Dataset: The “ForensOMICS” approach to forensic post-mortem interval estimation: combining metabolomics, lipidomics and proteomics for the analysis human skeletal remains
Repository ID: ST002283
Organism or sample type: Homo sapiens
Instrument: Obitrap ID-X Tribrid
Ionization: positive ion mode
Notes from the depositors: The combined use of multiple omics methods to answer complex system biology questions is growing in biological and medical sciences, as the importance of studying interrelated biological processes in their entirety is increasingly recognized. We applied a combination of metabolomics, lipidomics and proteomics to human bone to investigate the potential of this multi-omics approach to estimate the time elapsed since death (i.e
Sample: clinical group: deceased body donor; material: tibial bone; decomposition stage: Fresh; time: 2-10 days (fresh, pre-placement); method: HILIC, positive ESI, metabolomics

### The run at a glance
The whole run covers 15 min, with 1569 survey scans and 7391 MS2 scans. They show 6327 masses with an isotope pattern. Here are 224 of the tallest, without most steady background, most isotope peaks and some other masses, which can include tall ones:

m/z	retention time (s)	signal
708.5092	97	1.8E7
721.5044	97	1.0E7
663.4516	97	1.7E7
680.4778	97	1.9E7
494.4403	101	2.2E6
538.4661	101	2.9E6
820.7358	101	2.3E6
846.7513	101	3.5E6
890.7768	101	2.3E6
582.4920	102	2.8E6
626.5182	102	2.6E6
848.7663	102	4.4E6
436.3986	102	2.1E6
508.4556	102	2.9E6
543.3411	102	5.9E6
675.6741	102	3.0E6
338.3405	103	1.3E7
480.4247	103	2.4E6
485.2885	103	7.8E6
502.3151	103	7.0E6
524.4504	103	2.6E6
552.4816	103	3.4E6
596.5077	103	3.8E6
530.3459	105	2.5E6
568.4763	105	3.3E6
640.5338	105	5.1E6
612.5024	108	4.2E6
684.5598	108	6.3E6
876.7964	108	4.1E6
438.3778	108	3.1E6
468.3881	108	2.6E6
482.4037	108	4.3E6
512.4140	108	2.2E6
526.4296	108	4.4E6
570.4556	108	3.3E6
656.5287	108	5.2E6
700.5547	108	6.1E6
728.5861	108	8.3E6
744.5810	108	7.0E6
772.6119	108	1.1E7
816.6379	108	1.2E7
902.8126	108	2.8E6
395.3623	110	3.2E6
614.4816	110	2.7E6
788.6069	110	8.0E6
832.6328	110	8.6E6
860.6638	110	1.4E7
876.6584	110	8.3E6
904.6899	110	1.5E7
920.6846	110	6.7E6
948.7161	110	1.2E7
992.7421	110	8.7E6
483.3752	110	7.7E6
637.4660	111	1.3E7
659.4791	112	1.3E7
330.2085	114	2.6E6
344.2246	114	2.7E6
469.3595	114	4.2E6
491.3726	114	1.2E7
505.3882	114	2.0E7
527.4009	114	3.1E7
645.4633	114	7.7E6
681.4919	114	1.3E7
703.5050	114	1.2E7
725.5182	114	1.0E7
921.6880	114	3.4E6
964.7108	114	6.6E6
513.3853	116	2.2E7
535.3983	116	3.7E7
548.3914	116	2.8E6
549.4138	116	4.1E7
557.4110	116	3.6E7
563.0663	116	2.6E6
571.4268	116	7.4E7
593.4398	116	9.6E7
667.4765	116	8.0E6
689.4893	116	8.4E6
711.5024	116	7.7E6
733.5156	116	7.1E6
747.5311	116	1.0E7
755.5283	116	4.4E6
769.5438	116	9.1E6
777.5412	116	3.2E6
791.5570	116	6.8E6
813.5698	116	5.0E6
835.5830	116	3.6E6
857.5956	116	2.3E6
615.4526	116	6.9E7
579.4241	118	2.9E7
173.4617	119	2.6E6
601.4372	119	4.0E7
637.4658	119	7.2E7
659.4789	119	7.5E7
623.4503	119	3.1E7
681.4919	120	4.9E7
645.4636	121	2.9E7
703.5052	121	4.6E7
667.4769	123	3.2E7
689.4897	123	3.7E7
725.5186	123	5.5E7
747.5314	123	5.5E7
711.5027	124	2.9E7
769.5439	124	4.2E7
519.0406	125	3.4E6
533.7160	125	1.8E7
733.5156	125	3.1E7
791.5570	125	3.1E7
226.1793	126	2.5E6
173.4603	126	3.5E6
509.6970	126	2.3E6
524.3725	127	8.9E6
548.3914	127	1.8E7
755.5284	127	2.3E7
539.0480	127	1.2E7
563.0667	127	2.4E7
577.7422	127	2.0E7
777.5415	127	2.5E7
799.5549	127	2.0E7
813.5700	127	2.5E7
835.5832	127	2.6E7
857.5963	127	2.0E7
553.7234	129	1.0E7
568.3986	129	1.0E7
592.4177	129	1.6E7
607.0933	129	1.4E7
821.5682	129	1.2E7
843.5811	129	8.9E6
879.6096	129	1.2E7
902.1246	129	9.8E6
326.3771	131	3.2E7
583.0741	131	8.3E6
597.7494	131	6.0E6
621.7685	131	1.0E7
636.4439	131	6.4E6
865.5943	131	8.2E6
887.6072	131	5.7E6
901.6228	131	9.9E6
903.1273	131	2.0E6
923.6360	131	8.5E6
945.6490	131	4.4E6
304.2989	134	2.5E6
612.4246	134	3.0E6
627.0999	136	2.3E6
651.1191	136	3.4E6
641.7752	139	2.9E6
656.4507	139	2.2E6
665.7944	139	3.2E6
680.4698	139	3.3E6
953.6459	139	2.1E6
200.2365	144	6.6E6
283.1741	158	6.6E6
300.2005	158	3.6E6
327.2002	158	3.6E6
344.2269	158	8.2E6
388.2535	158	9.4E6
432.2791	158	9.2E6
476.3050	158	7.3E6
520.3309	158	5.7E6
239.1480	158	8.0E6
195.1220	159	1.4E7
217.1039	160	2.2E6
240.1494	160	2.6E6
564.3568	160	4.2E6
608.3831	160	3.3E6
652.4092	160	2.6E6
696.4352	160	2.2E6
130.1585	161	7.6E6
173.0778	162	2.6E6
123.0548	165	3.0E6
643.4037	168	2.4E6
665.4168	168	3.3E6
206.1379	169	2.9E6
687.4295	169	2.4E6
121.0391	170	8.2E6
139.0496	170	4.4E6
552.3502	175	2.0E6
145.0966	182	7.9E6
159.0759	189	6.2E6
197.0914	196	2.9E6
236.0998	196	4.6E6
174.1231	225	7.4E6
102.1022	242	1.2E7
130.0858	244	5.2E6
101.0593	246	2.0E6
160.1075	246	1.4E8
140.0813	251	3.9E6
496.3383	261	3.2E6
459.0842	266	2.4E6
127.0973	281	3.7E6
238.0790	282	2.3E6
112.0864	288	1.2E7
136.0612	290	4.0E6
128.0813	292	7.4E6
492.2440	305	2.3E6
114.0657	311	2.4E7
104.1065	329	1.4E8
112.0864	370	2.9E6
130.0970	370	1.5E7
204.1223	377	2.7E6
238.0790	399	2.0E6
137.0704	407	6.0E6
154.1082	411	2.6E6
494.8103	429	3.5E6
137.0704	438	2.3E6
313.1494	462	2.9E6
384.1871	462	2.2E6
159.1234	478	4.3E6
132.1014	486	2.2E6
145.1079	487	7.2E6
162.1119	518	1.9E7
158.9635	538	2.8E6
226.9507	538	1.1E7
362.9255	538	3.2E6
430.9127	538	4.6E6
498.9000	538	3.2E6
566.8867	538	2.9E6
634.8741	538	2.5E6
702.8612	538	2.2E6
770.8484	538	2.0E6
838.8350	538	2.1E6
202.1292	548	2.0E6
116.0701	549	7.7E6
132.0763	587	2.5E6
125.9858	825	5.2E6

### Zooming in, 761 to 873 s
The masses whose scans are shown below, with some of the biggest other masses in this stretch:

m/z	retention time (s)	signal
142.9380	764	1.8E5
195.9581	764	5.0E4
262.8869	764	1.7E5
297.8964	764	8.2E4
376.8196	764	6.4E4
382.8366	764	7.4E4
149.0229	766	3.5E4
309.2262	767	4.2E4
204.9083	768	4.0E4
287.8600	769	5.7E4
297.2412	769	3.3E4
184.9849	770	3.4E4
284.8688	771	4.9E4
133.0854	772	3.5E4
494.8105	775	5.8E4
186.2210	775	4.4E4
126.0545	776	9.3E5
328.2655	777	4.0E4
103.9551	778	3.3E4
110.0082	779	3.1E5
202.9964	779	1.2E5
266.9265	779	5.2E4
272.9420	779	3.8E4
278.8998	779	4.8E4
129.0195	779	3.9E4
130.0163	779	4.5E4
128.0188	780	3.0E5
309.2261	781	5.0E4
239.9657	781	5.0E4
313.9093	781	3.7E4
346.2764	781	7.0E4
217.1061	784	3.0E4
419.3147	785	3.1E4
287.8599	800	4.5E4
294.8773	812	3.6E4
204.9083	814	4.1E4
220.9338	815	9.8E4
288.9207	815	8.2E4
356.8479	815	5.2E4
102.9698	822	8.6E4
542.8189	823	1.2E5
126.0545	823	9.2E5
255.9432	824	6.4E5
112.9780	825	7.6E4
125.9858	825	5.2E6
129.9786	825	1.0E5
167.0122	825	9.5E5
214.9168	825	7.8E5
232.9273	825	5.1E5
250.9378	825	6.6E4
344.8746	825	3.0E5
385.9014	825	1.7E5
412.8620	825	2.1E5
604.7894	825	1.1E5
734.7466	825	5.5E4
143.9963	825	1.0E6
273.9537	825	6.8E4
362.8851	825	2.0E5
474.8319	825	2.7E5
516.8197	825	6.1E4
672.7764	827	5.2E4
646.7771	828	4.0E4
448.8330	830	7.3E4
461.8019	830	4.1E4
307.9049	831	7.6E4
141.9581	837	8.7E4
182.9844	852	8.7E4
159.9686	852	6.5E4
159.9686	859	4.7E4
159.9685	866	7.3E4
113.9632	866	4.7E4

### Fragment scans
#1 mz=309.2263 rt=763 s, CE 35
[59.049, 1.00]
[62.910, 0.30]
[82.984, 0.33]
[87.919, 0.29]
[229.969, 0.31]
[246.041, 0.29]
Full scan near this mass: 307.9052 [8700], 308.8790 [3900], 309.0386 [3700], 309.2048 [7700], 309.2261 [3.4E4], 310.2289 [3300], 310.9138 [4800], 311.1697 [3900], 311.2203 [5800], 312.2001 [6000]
Tentative composition C15H33O6+. This scan alone may not settle the call. Some main peaks are unassigned, so the spectrum may be mixed.

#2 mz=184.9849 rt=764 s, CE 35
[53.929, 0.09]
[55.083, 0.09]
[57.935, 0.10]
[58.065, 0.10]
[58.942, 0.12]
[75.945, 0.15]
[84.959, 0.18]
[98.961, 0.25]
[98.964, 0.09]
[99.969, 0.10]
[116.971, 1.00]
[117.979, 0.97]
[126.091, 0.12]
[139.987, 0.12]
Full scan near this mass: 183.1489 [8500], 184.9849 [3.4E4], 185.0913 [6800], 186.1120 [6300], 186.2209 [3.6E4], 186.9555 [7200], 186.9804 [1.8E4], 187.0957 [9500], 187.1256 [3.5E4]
Likely inorganic or metal-containing ion.

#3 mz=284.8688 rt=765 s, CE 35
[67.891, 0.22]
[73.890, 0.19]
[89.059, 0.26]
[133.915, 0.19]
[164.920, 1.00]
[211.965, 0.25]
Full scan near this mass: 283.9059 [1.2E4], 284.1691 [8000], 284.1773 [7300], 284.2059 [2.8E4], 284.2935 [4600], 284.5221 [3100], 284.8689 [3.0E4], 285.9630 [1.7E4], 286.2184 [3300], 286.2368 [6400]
Likely inorganic or metal-containing ion.

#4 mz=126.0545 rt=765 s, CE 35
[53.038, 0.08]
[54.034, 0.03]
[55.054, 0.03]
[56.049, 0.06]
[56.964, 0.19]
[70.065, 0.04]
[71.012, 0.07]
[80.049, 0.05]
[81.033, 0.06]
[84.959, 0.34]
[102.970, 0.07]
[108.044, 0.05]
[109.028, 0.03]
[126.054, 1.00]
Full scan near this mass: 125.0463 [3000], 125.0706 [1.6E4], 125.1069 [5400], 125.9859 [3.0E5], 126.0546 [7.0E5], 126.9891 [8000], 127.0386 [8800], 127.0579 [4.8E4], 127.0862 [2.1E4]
C6H8NO2+; most likely C6H7NO2 as [M+H]+. No structure assigned.

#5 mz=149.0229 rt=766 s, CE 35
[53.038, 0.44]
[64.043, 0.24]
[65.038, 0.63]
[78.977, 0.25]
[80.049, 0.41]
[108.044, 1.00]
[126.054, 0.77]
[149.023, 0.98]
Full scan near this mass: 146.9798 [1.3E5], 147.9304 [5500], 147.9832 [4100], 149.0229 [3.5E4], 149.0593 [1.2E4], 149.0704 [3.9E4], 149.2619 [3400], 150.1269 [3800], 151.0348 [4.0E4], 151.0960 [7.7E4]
Tentative composition C8H5O3+. This scan alone may not settle the call. Some main peaks are unassigned, so the spectrum may be mixed. The spectrum may be mixed.

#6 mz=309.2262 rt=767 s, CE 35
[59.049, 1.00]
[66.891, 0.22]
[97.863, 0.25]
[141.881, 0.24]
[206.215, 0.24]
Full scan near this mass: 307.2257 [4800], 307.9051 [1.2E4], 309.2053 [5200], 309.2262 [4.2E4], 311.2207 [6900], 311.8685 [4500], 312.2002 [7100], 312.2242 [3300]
[M+H]+ of C15H32O6, probably PPG (5), CC(O)COC(C)COC(C)COC(C)COC(C)CO. Likely class: Organooxygen compounds. This scan alone may not settle the call.
Annotated peaks:
  m/z 59.049 C3H7O+
Candidates for C15H32O6 [M+H]+, with the chance of each:
  PPG (5), CC(O)COC(C)COC(C)COC(C)COC(C)CO, p=76%
  CC(O)COC(C)COCC(C)OCC(C)OCC(C)O, p=5%
  something else, p=19%

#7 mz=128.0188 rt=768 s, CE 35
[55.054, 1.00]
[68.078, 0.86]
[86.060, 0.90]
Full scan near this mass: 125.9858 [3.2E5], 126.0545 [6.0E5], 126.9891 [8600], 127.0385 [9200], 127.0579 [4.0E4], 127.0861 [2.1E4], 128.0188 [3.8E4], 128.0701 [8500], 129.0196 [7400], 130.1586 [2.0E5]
Reads as magnesium adduct ion (MgC3H6NO3+). This scan alone may not settle the call.

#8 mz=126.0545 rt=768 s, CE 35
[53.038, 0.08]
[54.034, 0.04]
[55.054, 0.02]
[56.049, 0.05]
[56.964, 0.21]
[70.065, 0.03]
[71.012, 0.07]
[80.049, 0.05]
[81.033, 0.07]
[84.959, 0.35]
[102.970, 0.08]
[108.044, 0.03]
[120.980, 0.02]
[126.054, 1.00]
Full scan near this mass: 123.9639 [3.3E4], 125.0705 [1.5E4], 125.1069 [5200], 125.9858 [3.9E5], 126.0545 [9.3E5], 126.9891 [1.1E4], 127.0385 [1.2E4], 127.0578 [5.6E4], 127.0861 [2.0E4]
C6H8NO2+; most likely C6H7NO2 as [M+H]+. No structure assigned.

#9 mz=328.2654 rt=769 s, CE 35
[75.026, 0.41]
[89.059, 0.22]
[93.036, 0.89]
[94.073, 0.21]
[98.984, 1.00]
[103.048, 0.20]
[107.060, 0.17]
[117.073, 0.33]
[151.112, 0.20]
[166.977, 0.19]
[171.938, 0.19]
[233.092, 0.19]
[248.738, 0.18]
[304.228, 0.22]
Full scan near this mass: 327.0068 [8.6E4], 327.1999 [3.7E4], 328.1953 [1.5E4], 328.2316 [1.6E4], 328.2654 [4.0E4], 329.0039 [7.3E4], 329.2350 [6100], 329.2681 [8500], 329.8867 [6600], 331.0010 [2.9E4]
No confident match or formula.

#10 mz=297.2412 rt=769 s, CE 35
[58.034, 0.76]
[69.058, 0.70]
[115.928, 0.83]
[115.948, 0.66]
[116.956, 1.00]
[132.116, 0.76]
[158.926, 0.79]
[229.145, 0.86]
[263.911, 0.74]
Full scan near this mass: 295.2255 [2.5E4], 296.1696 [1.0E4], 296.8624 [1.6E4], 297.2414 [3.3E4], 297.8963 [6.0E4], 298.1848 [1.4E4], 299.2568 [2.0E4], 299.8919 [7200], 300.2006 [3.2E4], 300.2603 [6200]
The ion is C18H33O3+. This scan alone may not settle the call. Some main peaks are unassigned, so the spectrum may be mixed.

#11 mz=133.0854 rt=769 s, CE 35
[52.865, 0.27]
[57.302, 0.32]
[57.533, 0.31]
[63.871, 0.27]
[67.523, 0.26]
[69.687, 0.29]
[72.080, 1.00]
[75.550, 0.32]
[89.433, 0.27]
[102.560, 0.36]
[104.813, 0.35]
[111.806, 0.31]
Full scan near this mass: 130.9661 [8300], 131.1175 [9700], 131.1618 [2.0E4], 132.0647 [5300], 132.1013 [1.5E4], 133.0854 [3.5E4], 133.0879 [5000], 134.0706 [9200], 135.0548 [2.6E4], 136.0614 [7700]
The ion is C6H13O3+. This scan alone may not settle the call. Some main peaks are unassigned, so the spectrum may be mixed.

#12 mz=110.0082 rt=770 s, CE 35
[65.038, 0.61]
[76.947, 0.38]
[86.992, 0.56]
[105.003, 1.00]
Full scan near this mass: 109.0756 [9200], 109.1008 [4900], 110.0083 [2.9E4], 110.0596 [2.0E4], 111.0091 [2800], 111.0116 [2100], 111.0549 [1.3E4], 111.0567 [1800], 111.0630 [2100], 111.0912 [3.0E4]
Reads as magnesium adduct ion (MgC3H4NO2+). This scan alone may not settle the call.

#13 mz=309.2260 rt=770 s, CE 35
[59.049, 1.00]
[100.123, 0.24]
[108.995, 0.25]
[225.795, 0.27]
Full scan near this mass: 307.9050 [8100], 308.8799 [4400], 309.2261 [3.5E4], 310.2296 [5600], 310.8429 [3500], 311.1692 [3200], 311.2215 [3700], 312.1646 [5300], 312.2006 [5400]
[M+H]+ of C15H32O6; best candidate, uncertain: PPG (5), CC(O)COC(C)COC(C)COC(C)COC(C)CO.
Annotated peaks:
  m/z 59.049 C3H7O+
Candidates for C15H32O6 [M+H]+, with the chance of each:
  PPG (5), CC(O)COC(C)COC(C)COC(C)COC(C)CO, p=51%
  something else, p=49%

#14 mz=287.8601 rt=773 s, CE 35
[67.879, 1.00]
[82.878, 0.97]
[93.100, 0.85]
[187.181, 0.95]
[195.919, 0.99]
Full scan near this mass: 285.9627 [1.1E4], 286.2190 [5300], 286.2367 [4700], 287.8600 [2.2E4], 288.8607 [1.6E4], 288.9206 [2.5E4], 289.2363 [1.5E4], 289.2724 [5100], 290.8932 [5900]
Likely inorganic or metal-containing ion.

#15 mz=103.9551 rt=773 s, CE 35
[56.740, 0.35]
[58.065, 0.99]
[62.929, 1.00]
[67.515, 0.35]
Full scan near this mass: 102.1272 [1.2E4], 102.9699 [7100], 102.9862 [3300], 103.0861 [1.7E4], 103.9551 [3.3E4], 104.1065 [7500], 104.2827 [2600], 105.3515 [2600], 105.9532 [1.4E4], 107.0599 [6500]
Likely inorganic or metal-containing ion. This scan alone may not settle the call.

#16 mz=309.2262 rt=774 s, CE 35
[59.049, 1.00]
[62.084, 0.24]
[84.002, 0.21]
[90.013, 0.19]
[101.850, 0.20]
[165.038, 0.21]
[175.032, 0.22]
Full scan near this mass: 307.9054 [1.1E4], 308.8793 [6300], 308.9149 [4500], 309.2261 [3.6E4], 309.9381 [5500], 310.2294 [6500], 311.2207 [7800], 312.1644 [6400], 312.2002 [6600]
The ion is C15H33O6+. This scan alone may not settle the call. Some main peaks are unassigned, so the spectrum may be mixed.

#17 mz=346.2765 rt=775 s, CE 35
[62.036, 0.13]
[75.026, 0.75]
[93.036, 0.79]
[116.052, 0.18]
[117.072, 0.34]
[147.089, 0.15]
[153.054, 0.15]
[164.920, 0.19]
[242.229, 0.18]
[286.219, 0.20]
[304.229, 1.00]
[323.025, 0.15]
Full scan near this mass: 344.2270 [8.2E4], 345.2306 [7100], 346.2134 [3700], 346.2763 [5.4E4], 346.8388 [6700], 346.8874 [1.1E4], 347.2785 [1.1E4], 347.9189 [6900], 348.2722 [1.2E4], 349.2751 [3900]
Precursor loses C3H6 to 304.229. Candidate ion formulas, none certain: C19H40NO2S+, score 0.19.

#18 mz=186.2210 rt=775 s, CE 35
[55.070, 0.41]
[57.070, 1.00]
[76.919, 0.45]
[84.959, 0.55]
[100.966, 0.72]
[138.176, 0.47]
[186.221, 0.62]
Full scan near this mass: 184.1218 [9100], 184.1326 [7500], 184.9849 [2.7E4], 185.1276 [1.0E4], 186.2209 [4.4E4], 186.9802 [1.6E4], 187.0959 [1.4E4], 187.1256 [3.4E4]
The ion is C12H28N+. Some main peaks are unassigned, so the spectrum may be mixed.

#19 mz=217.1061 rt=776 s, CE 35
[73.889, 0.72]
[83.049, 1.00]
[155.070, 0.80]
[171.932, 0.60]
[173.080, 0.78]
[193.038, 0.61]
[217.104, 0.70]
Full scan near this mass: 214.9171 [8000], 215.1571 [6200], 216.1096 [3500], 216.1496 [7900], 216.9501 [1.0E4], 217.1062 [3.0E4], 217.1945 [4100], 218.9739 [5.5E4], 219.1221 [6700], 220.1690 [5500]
Tentative composition C10H17O5+. This scan alone may not settle the call.
Annotated peaks:
  m/z 83.049 C5H7O+
  m/z 155.070 C8H11O3+ loss of C2H6O2
  m/z 173.080 C8H13O4+ loss of C2H4O
  m/z 217.104 C10H17O5+ (precursor)
Candidates for C10H16O5 [M+H]+, with the chance of each:
  Lactone G (AA-DEG), O=C1CCCCC(=O)OCCOCCO1, p=30%
  something else, p=70%

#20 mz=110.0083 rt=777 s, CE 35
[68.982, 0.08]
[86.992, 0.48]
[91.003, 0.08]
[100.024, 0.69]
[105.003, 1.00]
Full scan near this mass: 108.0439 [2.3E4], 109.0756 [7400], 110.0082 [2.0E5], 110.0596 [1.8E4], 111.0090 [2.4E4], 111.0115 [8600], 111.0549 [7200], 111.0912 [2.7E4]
Reads as magnesium adduct ion (MgC3H4NO2+).

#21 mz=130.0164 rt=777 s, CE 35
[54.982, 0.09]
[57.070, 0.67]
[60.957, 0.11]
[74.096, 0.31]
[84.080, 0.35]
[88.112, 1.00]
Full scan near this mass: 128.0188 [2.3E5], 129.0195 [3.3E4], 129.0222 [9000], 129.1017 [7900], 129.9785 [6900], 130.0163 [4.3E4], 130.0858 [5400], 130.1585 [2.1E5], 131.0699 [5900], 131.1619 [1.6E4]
No annotation. The spectrum may be mixed.

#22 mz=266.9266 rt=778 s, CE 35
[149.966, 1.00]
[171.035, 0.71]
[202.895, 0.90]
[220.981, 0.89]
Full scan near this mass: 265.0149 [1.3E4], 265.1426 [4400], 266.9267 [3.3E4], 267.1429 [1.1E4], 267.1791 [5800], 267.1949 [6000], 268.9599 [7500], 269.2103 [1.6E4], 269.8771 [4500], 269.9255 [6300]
Likely inorganic or metal-containing ion.

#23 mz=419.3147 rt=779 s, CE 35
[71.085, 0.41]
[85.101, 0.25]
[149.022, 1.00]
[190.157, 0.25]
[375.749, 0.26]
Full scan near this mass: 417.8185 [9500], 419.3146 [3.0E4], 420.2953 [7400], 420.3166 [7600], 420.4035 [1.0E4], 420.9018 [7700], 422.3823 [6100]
The ion is C26H43O4+.
Annotated peaks:
  m/z 71.085 C5H11+
  m/z 85.101 C6H13+
  m/z 149.022 C8H5O3+

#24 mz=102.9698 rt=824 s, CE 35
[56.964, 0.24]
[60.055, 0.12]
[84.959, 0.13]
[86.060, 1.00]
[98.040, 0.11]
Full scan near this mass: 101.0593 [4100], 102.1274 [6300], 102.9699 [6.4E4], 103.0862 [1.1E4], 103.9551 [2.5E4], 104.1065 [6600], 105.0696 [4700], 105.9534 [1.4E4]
Precursor loses H2O to 84.959, CH2O2 to 56.964.

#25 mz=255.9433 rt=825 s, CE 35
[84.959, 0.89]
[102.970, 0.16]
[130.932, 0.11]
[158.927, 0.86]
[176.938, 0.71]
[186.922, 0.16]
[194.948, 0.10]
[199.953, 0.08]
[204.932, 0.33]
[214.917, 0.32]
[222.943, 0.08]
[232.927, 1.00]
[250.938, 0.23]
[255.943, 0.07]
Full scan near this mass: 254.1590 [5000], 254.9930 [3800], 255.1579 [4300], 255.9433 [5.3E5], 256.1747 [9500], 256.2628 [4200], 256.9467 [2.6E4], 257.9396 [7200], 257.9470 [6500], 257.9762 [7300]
Likely inorganic or metal-containing ion.

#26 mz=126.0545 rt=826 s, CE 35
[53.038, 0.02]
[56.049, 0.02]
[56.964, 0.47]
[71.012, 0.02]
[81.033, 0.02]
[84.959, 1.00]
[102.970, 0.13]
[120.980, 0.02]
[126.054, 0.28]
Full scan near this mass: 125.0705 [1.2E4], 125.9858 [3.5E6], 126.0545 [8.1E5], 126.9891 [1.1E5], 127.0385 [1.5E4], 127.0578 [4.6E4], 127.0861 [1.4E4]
The ion is C6H8NO2+. Some main peaks are unassigned, so the spectrum may be mixed. The spectrum may be mixed.

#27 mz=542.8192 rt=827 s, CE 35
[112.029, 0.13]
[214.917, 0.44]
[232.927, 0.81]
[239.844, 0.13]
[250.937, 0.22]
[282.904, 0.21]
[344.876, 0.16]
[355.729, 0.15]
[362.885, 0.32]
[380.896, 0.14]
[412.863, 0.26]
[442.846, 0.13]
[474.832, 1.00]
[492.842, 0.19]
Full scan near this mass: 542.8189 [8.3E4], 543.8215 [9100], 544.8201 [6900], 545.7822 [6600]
Likely inorganic or metal-containing ion.

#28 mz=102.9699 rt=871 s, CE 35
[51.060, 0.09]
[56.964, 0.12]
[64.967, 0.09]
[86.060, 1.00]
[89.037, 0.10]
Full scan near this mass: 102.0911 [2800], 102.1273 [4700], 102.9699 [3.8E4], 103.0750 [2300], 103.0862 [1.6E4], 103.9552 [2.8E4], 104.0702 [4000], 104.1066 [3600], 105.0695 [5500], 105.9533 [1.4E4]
Precursor loses CH2O2 to 56.964.

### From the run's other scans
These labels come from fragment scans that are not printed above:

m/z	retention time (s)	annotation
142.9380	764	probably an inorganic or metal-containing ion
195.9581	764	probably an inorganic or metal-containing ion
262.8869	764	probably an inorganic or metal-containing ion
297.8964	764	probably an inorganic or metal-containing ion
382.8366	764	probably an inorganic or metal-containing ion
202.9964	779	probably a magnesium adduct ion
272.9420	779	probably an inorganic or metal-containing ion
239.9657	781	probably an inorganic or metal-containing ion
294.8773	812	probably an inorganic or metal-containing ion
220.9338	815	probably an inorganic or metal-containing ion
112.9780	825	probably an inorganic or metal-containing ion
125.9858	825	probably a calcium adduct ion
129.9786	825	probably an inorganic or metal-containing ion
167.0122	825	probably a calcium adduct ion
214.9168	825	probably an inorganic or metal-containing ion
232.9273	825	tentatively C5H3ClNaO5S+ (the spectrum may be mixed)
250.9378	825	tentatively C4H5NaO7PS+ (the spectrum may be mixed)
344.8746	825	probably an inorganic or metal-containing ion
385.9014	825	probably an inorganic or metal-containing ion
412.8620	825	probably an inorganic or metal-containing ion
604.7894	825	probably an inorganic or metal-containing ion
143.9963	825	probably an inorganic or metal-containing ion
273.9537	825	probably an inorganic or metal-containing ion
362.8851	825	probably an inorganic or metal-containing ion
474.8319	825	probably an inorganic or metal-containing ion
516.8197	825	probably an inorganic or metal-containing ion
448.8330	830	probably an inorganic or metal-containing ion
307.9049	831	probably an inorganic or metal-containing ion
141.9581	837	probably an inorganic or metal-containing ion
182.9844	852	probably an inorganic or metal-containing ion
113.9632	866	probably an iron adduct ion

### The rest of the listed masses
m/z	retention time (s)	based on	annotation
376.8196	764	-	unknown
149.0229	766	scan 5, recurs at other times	tentatively C8H5O3+ (the spectrum may be mixed) (perhaps background, or a peak's tail)
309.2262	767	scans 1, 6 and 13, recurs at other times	likely PPG (5), C15H32O6 [M+H]+, usually a lab contaminant (perhaps background, or a peak's tail)
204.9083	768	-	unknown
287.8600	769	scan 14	probably an inorganic or metal-containing ion
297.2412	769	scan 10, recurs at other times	probably C18H33O3+ (the spectrum may be mixed) (perhaps background, or a peak's tail)
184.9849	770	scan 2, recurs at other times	probably an inorganic or metal-containing ion (perhaps background, or a peak's tail)
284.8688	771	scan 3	probably an inorganic or metal-containing ion
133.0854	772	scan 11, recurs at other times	probably C6H13O3+ (the spectrum may be mixed) (perhaps background, or a peak's tail)
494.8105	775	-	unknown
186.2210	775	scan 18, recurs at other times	probably C12H28N+ (the spectrum may be mixed) (perhaps background, or a peak's tail)
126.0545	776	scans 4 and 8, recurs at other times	probably C6H7NO2 [M+H]+ (perhaps background, or a peak's tail)
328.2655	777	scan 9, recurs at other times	unknown (perhaps background, or a peak's tail)
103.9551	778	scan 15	probably an inorganic or metal-containing ion
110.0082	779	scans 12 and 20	probably a magnesium adduct ion
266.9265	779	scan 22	probably an inorganic or metal-containing ion
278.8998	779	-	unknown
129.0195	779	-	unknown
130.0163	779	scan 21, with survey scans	probably an isotope peak of 128.0188
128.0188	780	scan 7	probably a magnesium adduct ion
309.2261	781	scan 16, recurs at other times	probably C15H33O6+ (the spectrum may be mixed) (perhaps background, or a peak's tail)
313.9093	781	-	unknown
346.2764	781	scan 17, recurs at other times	unknown (perhaps background, or a peak's tail)
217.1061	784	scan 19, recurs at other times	tentatively C10H17O5+ (perhaps background, or a peak's tail)
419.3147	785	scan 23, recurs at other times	C26H43O4+ (perhaps background, or a peak's tail)
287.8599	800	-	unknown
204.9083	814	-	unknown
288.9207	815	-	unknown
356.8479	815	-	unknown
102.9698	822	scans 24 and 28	unknown
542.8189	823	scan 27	probably an inorganic or metal-containing ion
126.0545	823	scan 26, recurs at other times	probably C6H8NO2+ (the spectrum may be mixed) (perhaps background, or a peak's tail)
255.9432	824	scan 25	probably an inorganic or metal-containing ion
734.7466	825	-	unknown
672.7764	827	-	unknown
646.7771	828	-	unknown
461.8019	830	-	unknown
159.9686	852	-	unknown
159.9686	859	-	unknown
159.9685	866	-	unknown